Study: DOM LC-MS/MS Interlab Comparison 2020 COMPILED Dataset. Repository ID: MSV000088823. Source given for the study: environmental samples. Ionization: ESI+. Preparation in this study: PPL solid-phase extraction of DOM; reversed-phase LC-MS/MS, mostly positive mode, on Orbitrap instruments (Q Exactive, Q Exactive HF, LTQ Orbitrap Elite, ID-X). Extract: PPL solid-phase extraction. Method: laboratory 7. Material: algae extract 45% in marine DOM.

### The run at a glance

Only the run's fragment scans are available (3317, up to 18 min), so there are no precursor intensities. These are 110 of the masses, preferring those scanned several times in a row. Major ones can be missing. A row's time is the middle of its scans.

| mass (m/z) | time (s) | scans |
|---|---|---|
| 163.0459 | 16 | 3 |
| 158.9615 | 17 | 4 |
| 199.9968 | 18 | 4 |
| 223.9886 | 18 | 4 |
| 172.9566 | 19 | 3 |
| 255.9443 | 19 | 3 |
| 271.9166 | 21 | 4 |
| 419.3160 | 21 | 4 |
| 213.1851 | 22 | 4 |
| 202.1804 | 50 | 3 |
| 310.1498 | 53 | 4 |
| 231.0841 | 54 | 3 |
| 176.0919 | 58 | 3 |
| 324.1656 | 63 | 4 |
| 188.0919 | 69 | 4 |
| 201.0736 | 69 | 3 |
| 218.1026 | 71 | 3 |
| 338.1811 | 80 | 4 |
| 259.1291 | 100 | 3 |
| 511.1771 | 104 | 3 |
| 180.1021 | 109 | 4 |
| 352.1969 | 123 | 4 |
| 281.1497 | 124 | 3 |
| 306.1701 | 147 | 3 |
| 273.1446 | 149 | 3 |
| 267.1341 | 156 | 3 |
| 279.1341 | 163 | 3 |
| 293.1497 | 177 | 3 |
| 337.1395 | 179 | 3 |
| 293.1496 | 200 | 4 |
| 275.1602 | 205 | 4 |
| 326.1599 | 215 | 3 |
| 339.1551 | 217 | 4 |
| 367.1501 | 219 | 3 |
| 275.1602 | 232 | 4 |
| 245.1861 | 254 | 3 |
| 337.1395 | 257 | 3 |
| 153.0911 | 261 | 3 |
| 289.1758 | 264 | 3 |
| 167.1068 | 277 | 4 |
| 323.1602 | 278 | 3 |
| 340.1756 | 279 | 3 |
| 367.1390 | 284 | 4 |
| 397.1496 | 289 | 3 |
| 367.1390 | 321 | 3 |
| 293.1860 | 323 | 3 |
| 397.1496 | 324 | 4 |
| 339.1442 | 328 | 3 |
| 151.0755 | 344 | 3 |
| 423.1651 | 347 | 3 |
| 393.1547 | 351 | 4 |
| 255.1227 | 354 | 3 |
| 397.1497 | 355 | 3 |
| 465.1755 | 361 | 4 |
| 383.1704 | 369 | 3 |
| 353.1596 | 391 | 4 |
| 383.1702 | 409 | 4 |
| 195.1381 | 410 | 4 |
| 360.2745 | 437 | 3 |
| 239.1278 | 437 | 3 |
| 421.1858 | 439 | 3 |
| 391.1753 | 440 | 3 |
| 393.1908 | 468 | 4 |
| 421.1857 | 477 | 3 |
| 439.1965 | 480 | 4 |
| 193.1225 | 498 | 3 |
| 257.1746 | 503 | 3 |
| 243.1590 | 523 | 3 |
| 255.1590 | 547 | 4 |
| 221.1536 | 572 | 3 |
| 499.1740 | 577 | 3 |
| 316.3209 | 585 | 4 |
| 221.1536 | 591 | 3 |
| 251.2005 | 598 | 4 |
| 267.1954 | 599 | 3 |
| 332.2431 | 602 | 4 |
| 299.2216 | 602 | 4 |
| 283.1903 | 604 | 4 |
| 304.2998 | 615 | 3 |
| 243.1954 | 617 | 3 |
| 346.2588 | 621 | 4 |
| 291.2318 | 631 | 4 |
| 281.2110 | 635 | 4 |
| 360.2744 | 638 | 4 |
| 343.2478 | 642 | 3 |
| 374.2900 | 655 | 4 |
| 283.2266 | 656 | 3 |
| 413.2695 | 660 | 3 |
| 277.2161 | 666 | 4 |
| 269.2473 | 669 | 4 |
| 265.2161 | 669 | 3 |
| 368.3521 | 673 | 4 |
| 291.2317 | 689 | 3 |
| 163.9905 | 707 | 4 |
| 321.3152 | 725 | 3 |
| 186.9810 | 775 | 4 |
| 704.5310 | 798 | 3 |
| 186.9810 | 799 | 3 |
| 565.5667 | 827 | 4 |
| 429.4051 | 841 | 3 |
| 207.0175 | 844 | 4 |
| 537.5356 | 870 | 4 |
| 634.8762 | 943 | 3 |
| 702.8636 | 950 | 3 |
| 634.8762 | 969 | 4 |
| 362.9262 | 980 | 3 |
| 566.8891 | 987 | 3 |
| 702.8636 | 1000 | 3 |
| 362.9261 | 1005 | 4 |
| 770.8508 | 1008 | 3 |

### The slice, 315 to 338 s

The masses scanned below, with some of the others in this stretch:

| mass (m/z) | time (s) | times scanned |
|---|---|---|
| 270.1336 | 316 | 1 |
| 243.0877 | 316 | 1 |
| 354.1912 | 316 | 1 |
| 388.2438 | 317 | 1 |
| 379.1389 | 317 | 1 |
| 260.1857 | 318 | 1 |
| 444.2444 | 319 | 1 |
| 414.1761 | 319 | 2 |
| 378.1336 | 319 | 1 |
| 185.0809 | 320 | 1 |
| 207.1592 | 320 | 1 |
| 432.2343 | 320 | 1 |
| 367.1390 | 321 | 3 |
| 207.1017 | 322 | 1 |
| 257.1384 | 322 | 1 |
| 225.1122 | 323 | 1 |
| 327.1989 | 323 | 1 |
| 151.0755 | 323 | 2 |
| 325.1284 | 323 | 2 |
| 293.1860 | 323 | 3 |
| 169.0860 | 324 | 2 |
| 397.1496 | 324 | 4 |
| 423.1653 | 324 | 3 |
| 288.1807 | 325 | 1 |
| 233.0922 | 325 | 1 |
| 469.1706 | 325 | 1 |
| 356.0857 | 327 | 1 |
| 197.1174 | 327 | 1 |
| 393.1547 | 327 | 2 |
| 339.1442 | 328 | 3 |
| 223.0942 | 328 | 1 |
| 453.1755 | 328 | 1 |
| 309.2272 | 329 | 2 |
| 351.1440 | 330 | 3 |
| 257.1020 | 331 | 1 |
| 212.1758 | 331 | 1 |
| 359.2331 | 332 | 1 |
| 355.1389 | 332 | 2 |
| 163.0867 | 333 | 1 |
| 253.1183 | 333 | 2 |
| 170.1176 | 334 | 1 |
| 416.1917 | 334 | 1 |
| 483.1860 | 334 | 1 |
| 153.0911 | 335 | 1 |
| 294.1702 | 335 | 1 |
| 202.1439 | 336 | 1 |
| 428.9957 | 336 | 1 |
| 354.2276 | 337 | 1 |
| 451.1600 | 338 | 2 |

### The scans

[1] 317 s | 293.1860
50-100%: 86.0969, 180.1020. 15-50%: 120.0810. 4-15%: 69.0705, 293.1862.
Tentatively COC(=O)C(Cc1ccccc1)NC(=O)C(N)CC(C)C or a related isomer (C16H24N2O3, [M+H]+). Estimated probability 0.52. Likely class: Carboxylic acids and derivatives.
Structure candidates for C16H24N2O3 [M+H]+, most likely first: COC(=O)C(Cc1ccccc1)NC(=O)C(N)CC(C)C: 39%; not listed: 61%
Annotated peaks: m/z 293.1862 C16H25N2O3+ (precursor); m/z 180.1020 C10H14NO2+ (C6H11NO lost); m/z 120.0810 C8H10N+ (C8H15NO3 lost); m/z 86.0969 C5H12N+; m/z 69.0705 C5H9+

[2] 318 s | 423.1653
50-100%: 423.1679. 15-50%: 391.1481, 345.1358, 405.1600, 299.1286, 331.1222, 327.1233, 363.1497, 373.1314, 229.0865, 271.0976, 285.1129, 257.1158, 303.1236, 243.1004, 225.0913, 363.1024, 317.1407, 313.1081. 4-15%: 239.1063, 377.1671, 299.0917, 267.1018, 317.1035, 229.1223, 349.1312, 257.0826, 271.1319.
C21H27O9+; most likely C21H26O9 as [M+H]+. No structure assigned.

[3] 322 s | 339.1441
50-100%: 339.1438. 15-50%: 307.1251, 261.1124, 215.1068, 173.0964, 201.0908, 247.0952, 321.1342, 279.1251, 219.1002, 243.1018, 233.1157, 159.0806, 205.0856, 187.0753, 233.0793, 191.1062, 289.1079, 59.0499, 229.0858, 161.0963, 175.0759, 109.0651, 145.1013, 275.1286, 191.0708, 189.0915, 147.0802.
C17H23O7+; most likely C17H22O7 as [M+H]+. No structure assigned. Estimated probability 0.84.
Annotated peaks: m/z 339.1438 C17H23O7+ (precursor); m/z 321.1342 C17H21O6+ (H2O lost); m/z 289.1079 C16H17O5+; m/z 275.1286 C16H19O4+ (CH2O2 + H2O lost); m/z 261.1124 C15H17O4+ (C2H6O3 lost); m/z 243.1018 C15H15O3+; m/z 229.0858 C14H13O3+; m/z 215.1068 C14H15O2+ (C3H8O5 lost); m/z 205.0856 C12H13O3+ (C5H10O4 lost); m/z 201.0908 C13H13O2+ (C4H10O5 lost); m/z 191.1062 C12H15O2+ (C5H8O5 lost); m/z 191.0708 C11H11O3+ (C6H12O4 lost); m/z 189.0915 C12H13O2+ (C5H10O5 lost); m/z 187.0753 C12H11O2+ (C5H12O5 lost); m/z 175.0759 C11H11O2+ (C6H12O5 lost); m/z 173.0964 C12H13O+ (C5H10O6 lost); m/z 161.0963 C11H13O+ (C6H10O6 lost); m/z 159.0806 C11H11O+ (C6H12O6 lost); m/z 147.0802 C10H11O+ (C7H12O6 lost); m/z 145.1013 C11H13+ (C6H10O7 lost); m/z 109.0651 C7H9O+; m/z 59.0499 C3H7O+

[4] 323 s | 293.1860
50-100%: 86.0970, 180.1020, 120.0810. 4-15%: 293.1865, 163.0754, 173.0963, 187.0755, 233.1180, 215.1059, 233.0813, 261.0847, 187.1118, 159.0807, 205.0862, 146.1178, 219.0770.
Tentatively COC(=O)C(Cc1ccccc1)NC(=O)C(N)CC(C)C or a related isomer (C16H24N2O3, [M+H]+). Estimated probability 0.52. Likely class: Carboxylic acids and derivatives.
Structure candidates for C16H24N2O3 [M+H]+, most likely first: COC(=O)C(Cc1ccccc1)NC(=O)C(N)CC(C)C: 39%; not listed: 61%
Annotated peaks: m/z 293.1865 C16H25N2O3+ (precursor); m/z 233.1180 C14H17O3+ (C2H8N2 lost); m/z 205.0862 C12H13O3+ (C4H12N2 lost); m/z 187.1118 C13H15O+ (C3H10N2O2 lost); m/z 180.1020 C10H14NO2+ (C6H11NO lost); m/z 173.0963 C12H13O+ (C4H12N2O2 lost); m/z 163.0754 C10H11O2+ (C6H14N2O lost); m/z 159.0807 C11H11O+ (C5H14N2O2 lost); m/z 146.1178 C7H16NO2+ (C9H9NO lost); m/z 120.0810 C8H10N+ (C8H15NO3 lost); m/z 86.0970 C5H12N+

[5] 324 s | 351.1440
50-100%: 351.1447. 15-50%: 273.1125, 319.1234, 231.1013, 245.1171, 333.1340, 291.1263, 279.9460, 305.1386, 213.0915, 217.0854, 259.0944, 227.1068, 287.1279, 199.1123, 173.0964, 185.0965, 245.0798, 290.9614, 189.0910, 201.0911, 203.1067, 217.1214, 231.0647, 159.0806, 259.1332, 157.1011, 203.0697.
C18H23O7+; most likely C18H22O7 as [M+H]+. No structure assigned. Estimated probability 0.88.
Annotated peaks: m/z 351.1447 C18H23O7+ (precursor); m/z 333.1340 C18H21O6+ (H2O lost); m/z 305.1386 C17H21O5+ (CH2O2 lost); m/z 287.1279 C17H19O4+ (CH2O2 + H2O lost); m/z 273.1125 C16H17O4+ (C2H6O3 lost); m/z 259.1332 C16H19O3+ (C2H4O4 lost); m/z 245.1171 C15H17O3+ (C3H6O4 lost); m/z 231.1013 C14H15O3+ (C4H8O4 lost); m/z 227.1068 C15H15O2+ (C3H8O5 lost); m/z 213.0915 C14H13O2+ (C4H10O5 lost); m/z 203.1067 C13H15O2+ (C5H8O5 lost); m/z 201.0911 C13H13O2+ (C5H10O5 lost); m/z 199.1123 C14H15O+ (C4H8O6 lost); m/z 189.0910 C12H13O2+ (C6H10O5 lost); m/z 185.0965 C13H13O+ (C5H10O6 lost); m/z 173.0964 C12H13O+ (C6H10O6 lost); m/z 159.0806 C11H11O+ (C7H12O6 lost); m/z 157.1011 C12H13+ (C6H10O7 lost)

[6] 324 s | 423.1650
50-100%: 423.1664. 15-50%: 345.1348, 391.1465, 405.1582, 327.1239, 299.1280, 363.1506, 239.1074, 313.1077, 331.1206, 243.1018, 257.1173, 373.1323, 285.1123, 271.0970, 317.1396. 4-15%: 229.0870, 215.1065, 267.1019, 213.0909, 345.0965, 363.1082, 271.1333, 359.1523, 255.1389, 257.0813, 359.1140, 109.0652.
C21H27O9+; most likely C21H26O9 as [M+H]+. No structure assigned. A better scan would help confirm this. Estimated probability 0.78.
Annotated peaks: m/z 423.1664 C21H27O9+ (precursor); m/z 363.1082 C18H19O8+ (C3H8O lost); m/z 359.1140 C19H19O7+; m/z 345.1348 C19H21O6+ (C2H6O3 lost); m/z 327.1239 C19H19O5+; m/z 317.1396 C18H21O5+ (C3H6O4 lost); m/z 313.1077 C18H17O5+; m/z 299.1280 C18H19O4+ (C3H8O5 lost); m/z 285.1123 C17H17O4+ (C4H10O5 lost); m/z 271.1333 C17H19O3+ (C4H8O6 lost); m/z 271.0970 C16H15O4+ (C5H12O5 lost); m/z 257.1173 C16H17O3+ (C5H10O6 lost); m/z 257.0813 C15H13O4+ (C6H14O5 lost); m/z 255.1389 C17H19O2+ (C4H8O7 lost); m/z 243.1018 C15H15O3+ (C6H12O6 lost); m/z 239.1074 C16H15O2+ (C5H12O7 lost); m/z 229.0870 C14H13O3+ (C7H14O6 lost); m/z 215.1065 C14H15O2+; m/z 213.0909 C14H13O2+; m/z 109.0652 C7H9O+

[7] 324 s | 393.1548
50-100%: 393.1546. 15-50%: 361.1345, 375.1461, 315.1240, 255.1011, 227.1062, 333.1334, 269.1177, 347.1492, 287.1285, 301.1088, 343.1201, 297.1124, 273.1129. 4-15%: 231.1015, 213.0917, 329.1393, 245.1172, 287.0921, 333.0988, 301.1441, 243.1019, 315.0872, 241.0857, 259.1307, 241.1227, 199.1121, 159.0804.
C20H25O8+; most likely C20H24O8 as [M+H]+. No structure assigned. Estimated probability 0.85.
Annotated peaks: m/z 393.1546 C20H25O8+ (precursor); m/z 347.1492 C19H23O6+ (CH2O2 lost); m/z 333.1334 C18H21O6+ (C2H4O2 lost); m/z 333.0988 C17H17O7+ (C3H8O lost); m/z 329.1393 C19H21O5+ (CH2O2 + H2O lost); m/z 315.1240 C18H19O5+ (C2H6O3 lost); m/z 315.0872 C17H15O6+; m/z 301.1441 C18H21O4+ (C2H4O4 lost); m/z 301.1088 C17H17O5+ (C3H8O3 lost); m/z 297.1124 C18H17O4+; m/z 287.1285 C17H19O4+ (C3H6O4 lost); m/z 287.0921 C16H15O5+ (C4H10O3 lost); m/z 273.1129 C16H17O4+ (C4H8O4 lost); m/z 269.1177 C17H17O3+ (C3H8O5 lost); m/z 245.1172 C15H17O3+ (C5H8O5 lost); m/z 243.1019 C15H15O3+ (C5H10O5 lost); m/z 241.1227 C16H17O2+ (C4H8O6 lost); m/z 241.0857 C15H13O3+ (C5H12O5 lost); m/z 231.1015 C14H15O3+ (C6H10O5 lost); m/z 213.0917 C14H13O2+ (C6H12O6 lost); m/z 199.1121 C14H15O+ (C6H10O7 lost); m/z 159.0804 C11H11O+

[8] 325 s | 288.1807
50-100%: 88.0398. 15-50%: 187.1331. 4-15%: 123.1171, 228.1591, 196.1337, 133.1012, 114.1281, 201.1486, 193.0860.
C14H26NO5+; most likely C14H25NO5 as [M+H]+. No structure assigned. Estimated probability 0.85. Likely class: Carboxylic acids and derivatives.
Annotated peaks: m/z 228.1591 C12H22NO3+ (C2H4O2 lost); m/z 201.1486 C11H21O3+ (C3H5NO2 lost); m/z 196.1337 C11H18NO2+ (C3H8O3 lost); m/z 193.0860 C11H13O3+; m/z 187.1331 C10H19O3+ (C4H7NO2 lost); m/z 133.1012 C10H13+; m/z 123.1171 C9H15+ (C5H11NO5 lost); m/z 114.1281 C7H16N+ (C7H10O5 lost); m/z 88.0398 C3H6NO2+

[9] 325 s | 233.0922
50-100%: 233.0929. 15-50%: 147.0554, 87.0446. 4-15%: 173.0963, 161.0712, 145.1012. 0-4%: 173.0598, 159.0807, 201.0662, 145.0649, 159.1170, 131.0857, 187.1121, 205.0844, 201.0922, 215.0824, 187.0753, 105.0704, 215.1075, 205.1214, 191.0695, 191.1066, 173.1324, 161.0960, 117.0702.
C12H13N2O3+; most likely C12H12N2O3 as [M+H]+. No structure assigned. Estimated probability 0.93.
Structure candidates for C12H12N2O3 [M+H]+, most likely first: methyl 3-(4-oxoquinazolin-3-yl)propanoate, COC(=O)CCn1cnc2ccccc2c1=O: 23%; not listed: 77%
Annotated peaks: m/z 233.0929 C12H13N2O3+ (precursor); m/z 215.0824 C12H11N2O2+ (H2O lost); m/z 201.0662 C11H9N2O2+ (CH4O lost); m/z 173.0598 C11H9O2+ (CH4N2O lost); m/z 161.0960 C11H13O+ (CN2O2 lost); m/z 161.0712 C9H9N2O+ (C3H4O2 lost); m/z 159.0807 C11H11O+ (CH2N2O2 lost); m/z 147.0554 C8H7N2O+ (C4H6O2 lost); m/z 145.1012 C11H13+ (CN2O3 lost); m/z 145.0649 C10H9O+ (C2H4N2O2 lost); m/z 131.0857 C10H11+ (C2H2N2O3 lost); m/z 117.0702 C9H9+ (C3H4N2O3 lost); m/z 105.0704 C8H9+ (C4H4N2O3 lost); m/z 87.0446 C4H7O2+ (C8H6N2O lost)

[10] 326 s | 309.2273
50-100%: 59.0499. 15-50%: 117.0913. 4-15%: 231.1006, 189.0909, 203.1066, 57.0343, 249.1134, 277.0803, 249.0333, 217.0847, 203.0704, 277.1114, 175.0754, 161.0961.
C15H33O6+; most likely C15H32O6 as [M+H]+. No structure assigned. Estimated probability 0.89. Likely class: Organooxygen compounds.
Structure candidates for C15H32O6 [M+H]+, most likely first: PPG (5), CC(O)COC(C)COC(C)COC(C)COC(C)CO: 24%; not listed: 76%
Annotated peaks: m/z 161.0961 C11H13O+; m/z 117.0913 C6H13O2+ (C9H20O4 lost); m/z 59.0499 C3H7O+; m/z 57.0343 C3H5O+

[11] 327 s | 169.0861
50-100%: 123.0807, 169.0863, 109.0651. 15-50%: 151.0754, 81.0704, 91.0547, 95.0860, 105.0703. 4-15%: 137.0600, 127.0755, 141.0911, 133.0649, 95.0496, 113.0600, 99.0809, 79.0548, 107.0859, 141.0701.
Composition C9H13O3+; not identified further. Estimated probability 1.00.
Structure candidates for C9H12O3 [M+H]+, most likely first: 3-methyl-2-(3-oxobutyl)-2H-furan-5-one, CC(=O)CCC1OC(=O)C=C1C: 18%; Epoxyoxophorone, CC1(C)CC(=O)C2OC2(C)C1=O: 4%; 2-(3-oxobutyl)cyclopentane-1,3-dione, CC(=O)CCC1C(=O)CCC1=O: 3%; CC(=O)CCC1=C(C)COC1=O (in silico): 3%; not listed: 72%
Annotated peaks: m/z 169.0863 C9H13O3+ (precursor); m/z 151.0754 C9H11O2+ (H2O lost); m/z 141.0911 C8H13O2+ (CO lost); m/z 137.0600 C8H9O2+ (CH4O lost); m/z 133.0649 C9H9O+ (2 H2O lost); m/z 127.0755 C7H11O2+ (C2H2O lost); m/z 123.0807 C8H11O+ (CH2O2 lost); m/z 113.0600 C6H9O2+ (C3H4O lost); m/z 109.0651 C7H9O+ (C2H4O2 lost); m/z 107.0859 C8H11+ (CH2O3 lost); m/z 105.0703 C8H9+ (CH2O2 + H2O lost); m/z 99.0809 C6H11O+ (C3H2O2 lost); m/z 95.0860 C7H11+ (C2H2O3 lost); m/z 95.0496 C6H7O+ (C3H6O2 lost); m/z 91.0547 C7H7+ (C2H6O3 lost); m/z 81.0704 C6H9+ (C3H4O3 lost); m/z 79.0548 C6H7+ (C3H6O3 lost)

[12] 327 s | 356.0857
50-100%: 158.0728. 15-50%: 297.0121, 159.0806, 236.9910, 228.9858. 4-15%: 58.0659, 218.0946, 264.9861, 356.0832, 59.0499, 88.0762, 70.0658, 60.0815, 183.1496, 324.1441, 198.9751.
Mass differences fit C3H9N to 297.0121. By mass alone: 88.0762 C4H10NO+. Tentative formulas, best first: C11H19ClN3O8+ 0.09.

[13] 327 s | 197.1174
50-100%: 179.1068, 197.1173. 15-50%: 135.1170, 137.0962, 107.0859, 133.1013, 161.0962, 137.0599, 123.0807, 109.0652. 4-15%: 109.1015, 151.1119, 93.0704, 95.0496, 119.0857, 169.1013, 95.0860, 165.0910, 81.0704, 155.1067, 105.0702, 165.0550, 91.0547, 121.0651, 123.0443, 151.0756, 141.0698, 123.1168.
C11H16O3, [M+H]+: Loliolide or an isomer (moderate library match). CC1(C)CC(O)CC2(C)OC(=O)C=C12. (Benzofurans).
Annotated peaks: m/z 197.1173 C11H17O3+ (precursor); m/z 179.1068 C11H15O2+ (H2O lost); m/z 161.0962 C11H13O+ (2 H2O lost); m/z 151.1119 C10H15O+ (CH2O2 lost); m/z 151.0756 C9H11O2+ (C2H6O lost); m/z 137.0962 C9H13O+ (C2H4O2 lost); m/z 137.0599 C8H9O2+ (C3H8O lost); m/z 135.1170 C10H15+ (CH2O3 lost); m/z 133.1013 C10H13+ (CH2O2 + H2O lost); m/z 123.1168 C9H15+ (C2H2O3 lost); m/z 123.0807 C8H11O+ (C3H6O2 lost); m/z 123.0443 C7H7O2+ (C4H10O lost); m/z 121.0651 C8H9O+ (C3H8O2 lost); m/z 119.0857 C9H11+ (C2H6O3 lost); m/z 109.1015 C8H13+ (C3H4O3 lost); m/z 109.0652 C7H9O+ (C4H8O2 lost); m/z 107.0859 C8H11+ (C3H6O3 lost); m/z 105.0702 C8H9+ (C3H8O3 lost); m/z 95.0860 C7H11+ (C4H6O3 lost); m/z 95.0496 C6H7O+ (C5H10O2 lost); m/z 93.0704 C7H9+ (C4H8O3 lost); m/z 91.0547 C7H7+ (C4H10O3 lost); m/z 81.0704 C6H9+ (C5H8O3 lost)

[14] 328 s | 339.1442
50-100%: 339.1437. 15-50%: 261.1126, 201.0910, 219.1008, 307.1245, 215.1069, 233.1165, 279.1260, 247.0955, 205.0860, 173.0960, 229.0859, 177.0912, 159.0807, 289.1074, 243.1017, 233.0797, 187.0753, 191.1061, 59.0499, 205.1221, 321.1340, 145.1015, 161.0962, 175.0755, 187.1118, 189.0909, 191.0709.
C17H23O7+; most likely C17H22O7 as [M+H]+. No structure assigned. Estimated probability 0.95.
Annotated peaks: m/z 339.1437 C17H23O7+ (precursor); m/z 321.1340 C17H21O6+ (H2O lost); m/z 289.1074 C16H17O5+; m/z 261.1126 C15H17O4+ (C2H6O3 lost); m/z 243.1017 C15H15O3+; m/z 229.0859 C14H13O3+; m/z 215.1069 C14H15O2+ (C3H8O5 lost); m/z 205.1221 C13H17O2+ (C4H6O5 lost); m/z 205.0860 C12H13O3+ (C5H10O4 lost); m/z 201.0910 C13H13O2+ (C4H10O5 lost); m/z 191.0709 C11H11O3+ (C6H12O4 lost); m/z 189.0909 C12H13O2+ (C5H10O5 lost); m/z 187.1118 C13H15O+ (C4H8O6 lost); m/z 187.0753 C12H11O2+ (C5H12O5 lost); m/z 177.0912 C11H13O2+ (C6H10O5 lost); m/z 175.0755 C11H11O2+ (C6H12O5 lost); m/z 173.0960 C12H13O+ (C5H10O6 lost); m/z 161.0962 C11H13O+ (C6H10O6 lost); m/z 159.0807 C11H11O+ (C6H12O6 lost); m/z 145.1015 C11H13+ (C6H10O7 lost); m/z 59.0499 C3H7O+

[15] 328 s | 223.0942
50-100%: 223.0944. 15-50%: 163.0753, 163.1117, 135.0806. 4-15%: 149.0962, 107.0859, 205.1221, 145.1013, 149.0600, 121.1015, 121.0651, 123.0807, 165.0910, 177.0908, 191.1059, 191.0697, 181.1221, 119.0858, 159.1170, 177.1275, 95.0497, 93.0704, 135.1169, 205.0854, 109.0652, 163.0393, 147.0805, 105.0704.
C10H16NaO4+; most likely C10H16O4 as [M+Na]+. No structure assigned. Estimated probability 0.86.
Structure candidates for C10H16O4 [M+Na]+, most likely first: Camphoric acid, CC1(C(=O)O)CCC(C(=O)O)C1(C)C: 10%; not listed: 90%
Annotated peaks: m/z 223.0944 C10H16NaO4+ (precursor); m/z 165.0910 C10H13O2+; m/z 163.0753 C10H11O2+; m/z 149.0962 C10H13O+; m/z 149.0600 C9H9O2+; m/z 147.0805 C10H11O+; m/z 135.0806 C9H11O+; m/z 123.0807 C8H11O+ (C2H5NaO3 lost); m/z 121.1015 C9H13+ (CH3NaO4 lost); m/z 121.0651 C8H9O+; m/z 119.0858 C9H11+; m/z 109.0652 C7H9O+ (C3H7NaO3 lost); m/z 107.0859 C8H11+ (C2H5NaO4 lost); m/z 105.0704 C8H9+; m/z 95.0497 C6H7O+ (C4H9NaO3 lost); m/z 93.0704 C7H9+ (C3H7NaO4 lost)

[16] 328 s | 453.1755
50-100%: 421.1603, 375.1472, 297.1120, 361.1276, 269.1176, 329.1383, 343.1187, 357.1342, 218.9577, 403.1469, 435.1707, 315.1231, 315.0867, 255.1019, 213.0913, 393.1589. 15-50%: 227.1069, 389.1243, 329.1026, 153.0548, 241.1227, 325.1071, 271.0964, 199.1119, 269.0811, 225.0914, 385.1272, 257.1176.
Ion formula probably C22H29O10+. Estimated probability 0.63.
Annotated peaks: m/z 389.1243 C20H21O8+; m/z 357.1342 C20H21O6+; m/z 343.1187 C19H19O6+; m/z 329.1383 C19H21O5+ (C3H8O5 lost); m/z 325.1071 C19H17O5+; m/z 315.1231 C18H19O5+ (C4H10O5 lost); m/z 271.0964 C16H15O4+ (C6H14O6 lost); m/z 269.1176 C17H17O3+ (C5H12O7 lost); m/z 257.1176 C16H17O3+ (C6H12O7 lost); m/z 255.1019 C16H15O3+ (C6H14O7 lost); m/z 241.1227 C16H17O2+; m/z 227.1069 C15H15O2+; m/z 225.0914 C15H13O2+; m/z 213.0913 C14H13O2+; m/z 199.1119 C14H15O+; m/z 153.0548 C8H9O3+

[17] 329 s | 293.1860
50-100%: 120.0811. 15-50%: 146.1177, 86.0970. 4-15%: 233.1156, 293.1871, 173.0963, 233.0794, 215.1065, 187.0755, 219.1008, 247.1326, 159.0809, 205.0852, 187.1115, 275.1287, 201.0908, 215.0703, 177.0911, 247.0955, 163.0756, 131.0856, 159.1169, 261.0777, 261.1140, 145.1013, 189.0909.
Tentatively COC(=O)C(CC(C)C)NC(=O)C(N)Cc1ccccc1 or a related isomer (C16H24N2O3, [M+H]+). Estimated probability 0.51. Likely class: Carboxylic acids and derivatives.
Structure candidates for C16H24N2O3 [M+H]+, most likely first: COC(=O)C(CC(C)C)NC(=O)C(N)Cc1ccccc1: 30%; not listed: 70%
Annotated peaks: m/z 293.1871 C16H25N2O3+ (precursor); m/z 247.1326 C15H19O3+ (CH6N2 lost); m/z 215.1065 C14H15O2+; m/z 201.0908 C13H13O2+; m/z 189.0909 C12H13O2+ (C4H12N2O lost); m/z 187.1115 C13H15O+ (C3H10N2O2 lost); m/z 177.0911 C11H13O2+ (C5H12N2O lost); m/z 173.0963 C12H13O+ (C4H12N2O2 lost); m/z 163.0756 C10H11O2+ (C6H14N2O lost); m/z 159.1169 C12H15+ (C4H10N2O3 lost); m/z 159.0809 C11H11O+ (C5H14N2O2 lost); m/z 146.1177 C7H16NO2+ (C9H9NO lost); m/z 145.1013 C11H13+ (C5H12N2O3 lost); m/z 131.0856 C10H11+ (C6H14N2O3 lost); m/z 120.0811 C8H10N+ (C8H15NO3 lost); m/z 86.0970 C5H12N+

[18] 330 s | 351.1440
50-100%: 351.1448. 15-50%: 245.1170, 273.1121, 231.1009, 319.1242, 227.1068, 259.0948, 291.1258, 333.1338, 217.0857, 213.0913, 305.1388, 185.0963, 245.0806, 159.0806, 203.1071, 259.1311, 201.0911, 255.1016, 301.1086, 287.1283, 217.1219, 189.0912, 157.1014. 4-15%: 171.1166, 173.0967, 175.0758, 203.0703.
C18H23O7+; most likely C18H22O7 as [M+H]+. No structure assigned. Estimated probability 0.90.
Annotated peaks: m/z 351.1448 C18H23O7+ (precursor); m/z 333.1338 C18H21O6+ (H2O lost); m/z 305.1388 C17H21O5+ (CH2O2 lost); m/z 301.1086 C17H17O5+; m/z 287.1283 C17H19O4+ (CH2O2 + H2O lost); m/z 273.1121 C16H17O4+ (C2H6O3 lost); m/z 255.1016 C16H15O3+; m/z 245.1170 C15H17O3+ (C3H6O4 lost); m/z 245.0806 C14H13O4+ (C4H10O3 lost); m/z 227.1068 C15H15O2+ (C3H8O5 lost); m/z 217.0857 C13H13O3+ (C5H10O4 lost); m/z 213.0913 C14H13O2+ (C4H10O5 lost); m/z 203.1071 C13H15O2+ (C5H8O5 lost); m/z 203.0703 C12H11O3+ (C6H12O4 lost); m/z 201.0911 C13H13O2+ (C5H10O5 lost); m/z 189.0912 C12H13O2+ (C6H10O5 lost); m/z 185.0963 C13H13O+ (C5H10O6 lost); m/z 175.0758 C11H11O2+ (C7H12O5 lost); m/z 173.0967 C12H13O+ (C6H10O6 lost); m/z 171.1166 C13H15+ (C5H8O7 lost); m/z 159.0806 C11H11O+ (C7H12O6 lost); m/z 157.1014 C12H13+ (C6H10O7 lost)

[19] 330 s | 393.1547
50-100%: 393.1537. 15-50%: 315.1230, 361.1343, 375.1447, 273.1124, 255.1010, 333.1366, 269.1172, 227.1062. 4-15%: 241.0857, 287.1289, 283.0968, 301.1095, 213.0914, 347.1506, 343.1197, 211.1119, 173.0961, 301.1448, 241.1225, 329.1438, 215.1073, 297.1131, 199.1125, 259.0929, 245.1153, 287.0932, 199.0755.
C20H25O8+; most likely C20H24O8 as [M+H]+. No structure assigned. Estimated probability 0.85.
Annotated peaks: m/z 393.1537 C20H25O8+ (precursor); m/z 375.1447 C20H23O7+ (H2O lost); m/z 347.1506 C19H23O6+ (CH2O2 lost); m/z 315.1230 C18H19O5+ (C2H6O3 lost); m/z 301.1448 C18H21O4+ (C2H4O4 lost); m/z 297.1131 C18H17O4+; m/z 287.1289 C17H19O4+ (C3H6O4 lost); m/z 283.0968 C17H15O4+; m/z 273.1124 C16H17O4+ (C4H8O4 lost); m/z 269.1172 C17H17O3+ (C3H8O5 lost); m/z 241.1225 C16H17O2+ (C4H8O6 lost); m/z 241.0857 C15H13O3+ (C5H12O5 lost); m/z 215.1073 C14H15O2+ (C6H10O6 lost); m/z 213.0914 C14H13O2+ (C6H12O6 lost); m/z 211.1119 C15H15O+ (C5H10O7 lost); m/z 199.1125 C14H15O+ (C6H10O7 lost); m/z 199.0755 C13H11O2+ (C7H14O6 lost); m/z 173.0961 C12H13O+

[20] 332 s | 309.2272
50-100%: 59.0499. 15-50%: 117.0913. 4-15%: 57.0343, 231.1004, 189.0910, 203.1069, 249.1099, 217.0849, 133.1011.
C15H33O6+; most likely C15H32O6 as [M+H]+. No structure assigned. Estimated probability 0.92. Likely class: Organooxygen compounds.
Structure candidates for C15H32O6 [M+H]+, most likely first: PPG (5), CC(O)COC(C)COC(C)COC(C)COC(C)CO: 28%; CC(O)COCC(C)OC(C)COCC(C)OC(C)CO: 8%; CC(O)COC(C)COCC(C)OCC(C)OCC(C)O: 4%; OCCCOCCCOCCCOCCCOCCCO: 3%; not listed: 57%
Annotated peaks: m/z 133.1011 C10H13+; m/z 117.0913 C6H13O2+ (C9H20O4 lost); m/z 59.0499 C3H7O+; m/z 57.0343 C3H5O+

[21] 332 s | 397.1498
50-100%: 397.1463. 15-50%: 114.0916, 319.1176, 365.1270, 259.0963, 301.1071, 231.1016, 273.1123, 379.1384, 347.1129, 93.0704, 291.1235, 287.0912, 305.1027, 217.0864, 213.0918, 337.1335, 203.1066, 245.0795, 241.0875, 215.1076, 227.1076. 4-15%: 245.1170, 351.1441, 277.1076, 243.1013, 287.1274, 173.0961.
Mass differences fit CH2O2 to 351.1441, C6H12O6 to 217.0864. By mass alone: 173.0961 C12H13O+, 114.0916 C6H12NO+, 93.0704 C7H9+.

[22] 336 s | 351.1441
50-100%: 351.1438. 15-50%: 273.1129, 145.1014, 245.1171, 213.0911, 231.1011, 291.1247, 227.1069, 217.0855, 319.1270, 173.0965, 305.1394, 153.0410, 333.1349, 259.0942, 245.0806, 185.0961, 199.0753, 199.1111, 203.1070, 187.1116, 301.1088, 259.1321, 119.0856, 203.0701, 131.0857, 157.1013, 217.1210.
C18H23O7+; most likely C18H22O7 as [M+H]+. No structure assigned. Estimated probability 0.91.
Annotated peaks: m/z 351.1438 C18H23O7+ (precursor); m/z 333.1349 C18H21O6+ (H2O lost); m/z 305.1394 C17H21O5+ (CH2O2 lost); m/z 301.1088 C17H17O5+; m/z 273.1129 C16H17O4+ (C2H6O3 lost); m/z 245.1171 C15H17O3+ (C3H6O4 lost); m/z 245.0806 C14H13O4+ (C4H10O3 lost); m/z 227.1069 C15H15O2+ (C3H8O5 lost); m/z 213.0911 C14H13O2+ (C4H10O5 lost); m/z 203.1070 C13H15O2+ (C5H8O5 lost); m/z 203.0701 C12H11O3+ (C6H12O4 lost); m/z 199.0753 C13H11O2+ (C5H12O5 lost); m/z 187.1116 C13H15O+ (C5H8O6 lost); m/z 185.0961 C13H13O+ (C5H10O6 lost); m/z 173.0965 C12H13O+ (C6H10O6 lost); m/z 157.1013 C12H13+ (C6H10O7 lost); m/z 145.1014 C11H13+; m/z 131.0857 C10H11+; m/z 119.0856 C9H11+

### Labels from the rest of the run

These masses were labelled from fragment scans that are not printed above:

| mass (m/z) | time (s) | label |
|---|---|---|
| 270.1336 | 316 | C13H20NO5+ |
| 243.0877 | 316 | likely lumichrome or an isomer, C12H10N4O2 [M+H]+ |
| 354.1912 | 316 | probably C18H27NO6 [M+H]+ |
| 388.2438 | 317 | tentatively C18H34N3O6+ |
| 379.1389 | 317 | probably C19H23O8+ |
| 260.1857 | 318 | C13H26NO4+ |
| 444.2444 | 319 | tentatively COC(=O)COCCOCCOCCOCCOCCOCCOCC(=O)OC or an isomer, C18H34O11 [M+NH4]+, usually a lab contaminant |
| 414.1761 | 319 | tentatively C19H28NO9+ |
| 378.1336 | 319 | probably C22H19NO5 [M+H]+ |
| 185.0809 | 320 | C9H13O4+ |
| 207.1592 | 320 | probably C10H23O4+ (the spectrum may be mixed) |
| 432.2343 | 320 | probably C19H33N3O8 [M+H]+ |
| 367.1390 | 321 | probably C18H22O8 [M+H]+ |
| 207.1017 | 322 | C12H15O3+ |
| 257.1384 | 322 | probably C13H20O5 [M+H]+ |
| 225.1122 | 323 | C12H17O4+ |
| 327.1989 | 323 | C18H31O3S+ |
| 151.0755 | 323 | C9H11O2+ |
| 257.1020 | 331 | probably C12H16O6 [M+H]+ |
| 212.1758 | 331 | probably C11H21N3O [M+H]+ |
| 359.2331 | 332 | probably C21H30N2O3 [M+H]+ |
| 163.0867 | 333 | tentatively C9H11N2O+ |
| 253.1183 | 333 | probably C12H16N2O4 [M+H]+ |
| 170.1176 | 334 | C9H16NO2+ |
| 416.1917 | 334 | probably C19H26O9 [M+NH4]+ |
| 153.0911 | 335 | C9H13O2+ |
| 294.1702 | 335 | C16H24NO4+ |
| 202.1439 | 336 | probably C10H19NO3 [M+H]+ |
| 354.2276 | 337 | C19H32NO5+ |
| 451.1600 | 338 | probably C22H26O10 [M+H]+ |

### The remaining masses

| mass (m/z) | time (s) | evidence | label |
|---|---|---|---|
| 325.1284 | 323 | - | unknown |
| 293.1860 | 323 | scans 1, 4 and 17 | tentatively COC(=O)C(Cc1ccccc1)NC(=O)C(N)CC(C)C or an isomer, C16H24N2O3 [M+H]+ |
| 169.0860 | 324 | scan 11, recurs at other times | C9H13O3+ (perhaps background, or a peak's tail) |
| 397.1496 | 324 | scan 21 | unknown |
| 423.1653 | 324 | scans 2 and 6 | probably C21H26O9 [M+H]+ |
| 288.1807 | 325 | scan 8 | probably C14H25NO5 [M+H]+ |
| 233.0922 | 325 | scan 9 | probably C12H12N2O3 [M+H]+ |
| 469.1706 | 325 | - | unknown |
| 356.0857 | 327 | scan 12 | unknown |
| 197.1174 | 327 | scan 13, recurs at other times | tentatively Loliolide or an isomer, C11H16O3 [M+H]+ (perhaps background, or a peak's tail) |
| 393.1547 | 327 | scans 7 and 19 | probably C20H24O8 [M+H]+ |
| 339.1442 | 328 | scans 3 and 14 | probably C17H22O7 [M+H]+ |
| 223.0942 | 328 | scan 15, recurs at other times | probably C10H16O4 [M+Na]+ (perhaps background, or a peak's tail) |
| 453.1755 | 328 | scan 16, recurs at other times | tentatively C22H29O10+ (perhaps background, or a peak's tail) |
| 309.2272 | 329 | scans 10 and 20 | probably C15H32O6 [M+H]+ |
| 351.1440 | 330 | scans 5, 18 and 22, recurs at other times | probably C18H22O7 [M+H]+ (perhaps background, or a peak's tail) |
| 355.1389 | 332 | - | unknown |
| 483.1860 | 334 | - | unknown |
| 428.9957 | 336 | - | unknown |